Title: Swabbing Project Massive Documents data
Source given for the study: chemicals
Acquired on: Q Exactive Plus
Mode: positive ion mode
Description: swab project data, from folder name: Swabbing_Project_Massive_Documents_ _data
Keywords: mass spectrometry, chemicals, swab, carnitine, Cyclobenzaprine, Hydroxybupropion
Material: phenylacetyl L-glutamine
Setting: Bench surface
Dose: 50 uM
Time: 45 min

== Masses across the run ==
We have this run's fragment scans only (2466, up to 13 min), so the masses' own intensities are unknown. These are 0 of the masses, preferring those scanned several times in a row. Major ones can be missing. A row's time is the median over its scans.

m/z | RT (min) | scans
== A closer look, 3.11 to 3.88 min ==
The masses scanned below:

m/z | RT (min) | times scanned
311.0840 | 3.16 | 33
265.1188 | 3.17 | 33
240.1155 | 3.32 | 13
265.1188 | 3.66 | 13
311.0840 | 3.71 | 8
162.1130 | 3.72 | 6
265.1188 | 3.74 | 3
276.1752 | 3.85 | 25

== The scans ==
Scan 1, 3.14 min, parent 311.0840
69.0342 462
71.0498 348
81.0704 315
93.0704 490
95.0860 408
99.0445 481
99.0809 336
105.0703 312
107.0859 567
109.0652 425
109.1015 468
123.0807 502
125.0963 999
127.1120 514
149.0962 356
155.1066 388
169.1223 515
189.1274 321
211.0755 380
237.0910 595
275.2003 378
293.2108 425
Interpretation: Small ions: 109.1015 C8H13+, 107.0859 C8H11+, 105.0703 C8H9+, 95.0860 C7H11+, 93.0704 C7H9+, 81.0704 C6H9+, 71.0498 C4H7O+, 69.0342 C4H5O+. Candidate ion formulas, none certain: C18H16O3P+ 0.46; C19H16ClO2+ 0.15. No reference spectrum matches.

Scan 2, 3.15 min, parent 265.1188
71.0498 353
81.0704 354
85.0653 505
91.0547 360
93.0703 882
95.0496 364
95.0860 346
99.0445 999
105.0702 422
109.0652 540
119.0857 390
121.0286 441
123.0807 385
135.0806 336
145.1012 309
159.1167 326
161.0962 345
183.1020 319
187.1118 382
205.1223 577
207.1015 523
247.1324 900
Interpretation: [M+H]+ of C13H16N2O4: Phenylacetylglutamine, NC(=O)CCC(NC(=O)Cc1ccccc1)C(=O)O. Confidence 0.93. Likely class: Carboxylic acids and derivatives. A better scan would help confirm this.
Structure candidates for C13H16N2O4 [M+H]+, most likely first: Phenylacetylglutamine, NC(=O)CCC(NC(=O)Cc1ccccc1)C(=O)O (0.93); something else (0.07)
Peak assignments: 71.0498: C4H7O+; 81.0704: C6H9+; 85.0653: C5H9O+; 91.0547: C7H7+ benzyl/tropylium; 93.0703: C7H9+; 95.0496: C6H7O+; 95.0860: C7H11+; 99.0445: C5H7O2+; 105.0702: C8H9+; 109.0652: C7H9O+; 119.0857: C9H11+; 121.0286: C7H5O2+; 123.0807: C8H11O+; 135.0806: C9H11O+; 145.1012: C11H13+; 159.1167: C12H15+; 161.0962: C11H13O+; 183.1020: C10H15O3+ loss of C3H2N2O; 207.1015: C12H15O3+ loss of CH2N2O

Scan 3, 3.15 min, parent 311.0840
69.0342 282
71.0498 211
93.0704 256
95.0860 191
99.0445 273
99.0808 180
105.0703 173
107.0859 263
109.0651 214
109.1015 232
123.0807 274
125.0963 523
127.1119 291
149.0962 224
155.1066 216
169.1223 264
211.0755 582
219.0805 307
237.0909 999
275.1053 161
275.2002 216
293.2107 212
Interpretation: Small ions: 109.1015 C8H13+, 107.0859 C8H11+, 105.0703 C8H9+, 95.0860 C7H11+, 93.0704 C7H9+, 71.0498 C4H7O+, 69.0342 C4H5O+. Candidate ion formulas, none certain: C18H16O3P+ 0.41; C19H16ClO2+ 0.39. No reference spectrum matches.

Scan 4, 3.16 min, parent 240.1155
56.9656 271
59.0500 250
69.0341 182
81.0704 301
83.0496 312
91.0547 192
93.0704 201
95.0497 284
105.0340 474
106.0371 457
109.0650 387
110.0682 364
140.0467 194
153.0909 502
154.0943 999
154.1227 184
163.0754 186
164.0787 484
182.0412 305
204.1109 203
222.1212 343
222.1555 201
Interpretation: Small ions: 95.0497 C6H7O+, 93.0704 C7H9+, 91.0547 C7H7+, 81.0704 C6H9+, 69.0341 C4H5O+, 59.0500 C3H7O+. Commonly read as 91.0547 (benzyl or tropylium), though other structures fit. No formula scored well. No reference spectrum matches.

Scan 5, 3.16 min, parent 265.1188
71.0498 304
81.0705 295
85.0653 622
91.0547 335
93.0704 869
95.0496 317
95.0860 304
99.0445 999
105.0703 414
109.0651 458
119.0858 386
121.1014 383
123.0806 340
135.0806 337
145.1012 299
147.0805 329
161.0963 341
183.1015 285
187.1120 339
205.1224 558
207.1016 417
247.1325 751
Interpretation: [M+H]+ of C13H16N2O4: Phenylacetylglutamine, NC(=O)CCC(NC(=O)Cc1ccccc1)C(=O)O. Confidence 0.93. Likely class: Carboxylic acids and derivatives. A better scan would help confirm this.
Structure candidates for C13H16N2O4 [M+H]+, most likely first: Phenylacetylglutamine, NC(=O)CCC(NC(=O)Cc1ccccc1)C(=O)O (0.93); something else (0.07)
Peak assignments: 71.0498: C4H7O+; 81.0705: C6H9+; 85.0653: C5H9O+; 91.0547: C7H7+ benzyl/tropylium; 93.0704: C7H9+; 95.0496: C6H7O+; 95.0860: C7H11+; 99.0445: C5H7O2+; 105.0703: C8H9+; 109.0651: C7H9O+; 119.0858: C9H11+; 121.1014: C9H13+; 123.0806: C8H11O+; 135.0806: C9H11O+; 145.1012: C11H13+; 147.0805: C10H11O+; 161.0963: C11H13O+; 183.1015: C10H15O3+ loss of C3H2N2O; 207.1016: C12H15O3+ loss of CH2N2O

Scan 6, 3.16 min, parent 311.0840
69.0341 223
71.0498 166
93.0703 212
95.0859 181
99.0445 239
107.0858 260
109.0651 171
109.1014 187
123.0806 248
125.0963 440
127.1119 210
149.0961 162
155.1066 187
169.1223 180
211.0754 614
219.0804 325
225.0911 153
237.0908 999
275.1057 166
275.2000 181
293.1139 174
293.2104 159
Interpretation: Candidate ion formulas, none certain: C18H16O3P+ 0.56; C19H16ClO2+ 0.40. Top candidate: [M+H]+ of C18H15O3P. Assuming C18H16O3P+: assigned product ions: 107.0858 C8H11+, 93.0703 C7H9+. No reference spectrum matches.

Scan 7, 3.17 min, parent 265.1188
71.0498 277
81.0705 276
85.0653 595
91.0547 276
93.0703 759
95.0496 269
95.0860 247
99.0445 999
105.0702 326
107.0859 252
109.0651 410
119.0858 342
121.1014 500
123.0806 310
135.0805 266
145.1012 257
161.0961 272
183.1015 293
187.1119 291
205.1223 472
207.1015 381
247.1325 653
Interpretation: [M+H]+ of C13H16N2O4: Phenylacetylglutamine, NC(=O)CCC(NC(=O)Cc1ccccc1)C(=O)O. Confidence 0.93. Likely class: Carboxylic acids and derivatives. A better scan would help confirm this.
Structure candidates for C13H16N2O4 [M+H]+, most likely first: Phenylacetylglutamine, NC(=O)CCC(NC(=O)Cc1ccccc1)C(=O)O (0.93); something else (0.07)
Peak assignments: 71.0498: C4H7O+; 81.0705: C6H9+; 85.0653: C5H9O+; 91.0547: C7H7+ benzyl/tropylium; 93.0703: C7H9+; 95.0496: C6H7O+; 95.0860: C7H11+; 99.0445: C5H7O2+; 105.0702: C8H9+; 107.0859: C8H11+; 109.0651: C7H9O+; 119.0858: C9H11+; 121.1014: C9H13+; 123.0806: C8H11O+; 135.0805: C9H11O+; 145.1012: C11H13+; 161.0961: C11H13O+; 183.1015: C10H15O3+ loss of C3H2N2O; 207.1015: C12H15O3+ loss of CH2N2O

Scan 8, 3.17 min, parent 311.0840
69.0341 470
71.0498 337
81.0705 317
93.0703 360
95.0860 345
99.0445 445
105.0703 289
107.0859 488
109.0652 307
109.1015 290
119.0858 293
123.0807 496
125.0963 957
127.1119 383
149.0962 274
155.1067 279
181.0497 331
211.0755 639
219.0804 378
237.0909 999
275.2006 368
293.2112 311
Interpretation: Small ions: 119.0858 C9H11+, 109.1015 C8H13+, 107.0859 C8H11+, 105.0703 C8H9+, 95.0860 C7H11+, 93.0703 C7H9+, 81.0705 C6H9+, 71.0498 C4H7O+, 69.0341 C4H5O+. Candidate ion formulas, none certain: C19H16ClO2+ 0.39; C18H16O3P+ 0.38. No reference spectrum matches.

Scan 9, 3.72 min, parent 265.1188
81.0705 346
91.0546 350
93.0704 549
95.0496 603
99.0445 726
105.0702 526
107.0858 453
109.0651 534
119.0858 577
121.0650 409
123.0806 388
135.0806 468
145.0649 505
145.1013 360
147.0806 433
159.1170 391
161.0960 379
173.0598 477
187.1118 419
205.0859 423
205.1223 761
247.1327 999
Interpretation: Ion formula C13H17N2O4+; adduct and structure open. Confidence 0.98. Likely class: Carboxylic acids and derivatives. A better scan would help confirm this.
Peak assignments: 81.0705: C6H9+; 91.0546: C7H7+; 93.0704: C7H9+; 95.0496: C6H7O+; 99.0445: C5H7O2+; 105.0702: C8H9+; 107.0858: C8H11+; 109.0651: C7H9O+; 119.0858: C9H11+; 121.0650: C8H9O+; 123.0806: C8H11O+; 135.0806: C9H11O+; 145.0649: C10H9O+; 145.1013: C11H13+; 147.0806: C10H11O+; 159.1170: C12H15+; 161.0960: C11H13O+; 173.0598: C11H9O2+ loss of C2H8N2O2; 205.0859: C12H13O3+ loss of CH4N2O

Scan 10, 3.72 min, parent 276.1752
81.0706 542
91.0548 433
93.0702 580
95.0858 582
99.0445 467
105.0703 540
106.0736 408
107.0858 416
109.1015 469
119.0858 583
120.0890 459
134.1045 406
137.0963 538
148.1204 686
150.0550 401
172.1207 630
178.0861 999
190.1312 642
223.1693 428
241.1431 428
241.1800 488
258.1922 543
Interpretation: Tentative composition C20H22N+. This spectrum alone may not be enough to confirm it. Some main peaks are unassigned, so the spectrum may be mixed.

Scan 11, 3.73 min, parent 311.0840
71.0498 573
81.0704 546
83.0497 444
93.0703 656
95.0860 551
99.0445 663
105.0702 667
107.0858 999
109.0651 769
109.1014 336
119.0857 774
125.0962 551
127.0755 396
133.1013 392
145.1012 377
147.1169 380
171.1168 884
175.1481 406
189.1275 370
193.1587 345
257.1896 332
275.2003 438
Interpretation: [M+H]+ of C12H14N4O4S; probably Sulfadimethoxine, COc1cc(NS(=O)(=O)c2ccc(N)cc2)nc(OC)n1 or a near isomer. A better scan would help confirm this. Confidence 0.82.
Structure candidates for C12H14N4O4S [M+H]+, most likely first: Sulfadimethoxine, COc1cc(NS(=O)(=O)c2ccc(N)cc2)nc(OC)n1 (0.35); Sulfadoxine, COc1ncnc(NS(=O)(=O)c2ccc(N)cc2)c1OC (0.07); sulphamoprine, COc1cc(OC)nc(NS(=O)(=O)c2ccc(N)cc2)n1 (0.05); something else (0.53)
Peak assignments: 71.0498: C4H7O+; 81.0704: C6H9+; 83.0497: C5H7O+; 93.0703: C7H9+; 95.0860: C7H11+; 99.0445: C5H7O2+; 105.0702: C8H9+; 107.0858: C8H11+; 109.0651: C7H9O+; 109.1014: C8H13+; 119.0857: C9H11+; 125.0962: C8H13O+; 127.0755: C7H11O2+; 133.1013: C10H13+; 189.1275: C11H15N3+•

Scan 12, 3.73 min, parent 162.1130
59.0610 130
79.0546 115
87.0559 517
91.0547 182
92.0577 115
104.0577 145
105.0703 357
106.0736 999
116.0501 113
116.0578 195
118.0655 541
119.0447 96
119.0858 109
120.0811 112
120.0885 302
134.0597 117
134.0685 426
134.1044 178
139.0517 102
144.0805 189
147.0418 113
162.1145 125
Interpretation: Ion formula C7H16NO3+; adduct and structure open. Some main peaks are unassigned, so the spectrum may be mixed.

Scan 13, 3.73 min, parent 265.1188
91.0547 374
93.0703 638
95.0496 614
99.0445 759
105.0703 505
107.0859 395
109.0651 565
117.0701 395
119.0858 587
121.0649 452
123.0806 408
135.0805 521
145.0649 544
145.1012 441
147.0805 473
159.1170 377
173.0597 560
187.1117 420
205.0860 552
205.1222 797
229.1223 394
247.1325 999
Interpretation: Ion formula C13H17N2O4+; adduct and structure open. Confidence 0.98. Likely class: Carboxylic acids and derivatives. A better scan would help confirm this.
Peak assignments: 91.0547: C7H7+; 93.0703: C7H9+; 95.0496: C6H7O+; 99.0445: C5H7O2+; 105.0703: C8H9+; 107.0859: C8H11+; 109.0651: C7H9O+; 117.0701: C9H9+; 119.0858: C9H11+; 121.0649: C8H9O+; 123.0806: C8H11O+; 135.0805: C9H11O+; 145.0649: C10H9O+; 145.1012: C11H13+; 147.0805: C10H11O+; 159.1170: C12H15+; 173.0597: C11H9O2+ loss of C2H8N2O2; 205.0860: C12H13O3+ loss of CH4N2O

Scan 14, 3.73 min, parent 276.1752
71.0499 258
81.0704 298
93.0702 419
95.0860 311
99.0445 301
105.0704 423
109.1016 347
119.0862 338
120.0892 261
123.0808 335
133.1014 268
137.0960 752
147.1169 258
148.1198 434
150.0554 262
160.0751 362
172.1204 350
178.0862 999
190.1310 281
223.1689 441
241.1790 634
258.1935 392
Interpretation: Tentative composition C20H22N+. This spectrum alone may not be enough to confirm it. Some main peaks are unassigned, so the spectrum may be mixed.

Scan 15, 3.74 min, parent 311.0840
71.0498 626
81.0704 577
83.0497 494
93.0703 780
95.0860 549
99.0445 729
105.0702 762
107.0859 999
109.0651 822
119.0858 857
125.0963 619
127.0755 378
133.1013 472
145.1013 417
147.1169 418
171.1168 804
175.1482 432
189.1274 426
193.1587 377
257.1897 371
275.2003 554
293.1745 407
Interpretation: [M+H]+ of C12H14N4O4S; probably Sulfadimethoxine, COc1cc(NS(=O)(=O)c2ccc(N)cc2)nc(OC)n1 or a near isomer. Confidence 0.85. Likely class: Benzene and substituted derivatives. A better scan would help confirm this.
Structure candidates for C12H14N4O4S [M+H]+, most likely first: Sulfadimethoxine, COc1cc(NS(=O)(=O)c2ccc(N)cc2)nc(OC)n1 (0.35); Sulfadoxine, COc1ncnc(NS(=O)(=O)c2ccc(N)cc2)c1OC (0.07); sulphamoprine, COc1cc(OC)nc(NS(=O)(=O)c2ccc(N)cc2)n1 (0.05); something else (0.53)
Peak assignments: 71.0498: C4H7O+; 81.0704: C6H9+; 83.0497: C5H7O+; 93.0703: C7H9+; 95.0860: C7H11+; 99.0445: C5H7O2+; 105.0702: C8H9+; 107.0859: C8H11+; 109.0651: C7H9O+; 119.0858: C9H11+; 125.0963: C8H13O+; 127.0755: C7H11O2+; 133.1013: C10H13+; 189.1274: C11H15N3+•

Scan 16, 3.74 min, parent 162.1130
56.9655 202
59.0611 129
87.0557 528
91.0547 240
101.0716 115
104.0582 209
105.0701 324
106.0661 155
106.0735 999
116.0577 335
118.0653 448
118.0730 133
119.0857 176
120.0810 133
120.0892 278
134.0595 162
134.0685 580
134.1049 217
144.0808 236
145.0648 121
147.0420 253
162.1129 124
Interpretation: Ion formula C7H16NO3+; adduct and structure open. A better scan would help confirm this. Some main peaks are unassigned, so the spectrum may be mixed.

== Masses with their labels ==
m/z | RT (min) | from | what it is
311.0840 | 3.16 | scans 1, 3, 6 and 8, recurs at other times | unlabelled (perhaps background, or a peak's tail)
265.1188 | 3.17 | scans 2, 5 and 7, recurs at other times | likely Phenylacetylglutamine, C13H16N2O4 [M+H]+ (perhaps background, or a peak's tail)
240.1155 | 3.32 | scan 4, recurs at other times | unlabelled (perhaps background, or a peak's tail)
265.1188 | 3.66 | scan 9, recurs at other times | probably C13H17N2O4+ (perhaps background, or a peak's tail)
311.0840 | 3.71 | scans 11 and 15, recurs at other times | likely Sulfadimethoxine or an isomer, C12H14N4O4S [M+H]+, often an added standard (perhaps background, or a peak's tail)
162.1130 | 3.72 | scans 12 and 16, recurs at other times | probably C7H16NO3+ (the spectrum may be mixed) (perhaps background, or a peak's tail)
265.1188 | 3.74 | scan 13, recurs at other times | probably C13H17N2O4+ (perhaps background, or a peak's tail)
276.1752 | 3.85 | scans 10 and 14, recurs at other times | tentatively C20H22N+ (the spectrum may be mixed) (perhaps background, or a peak's tail)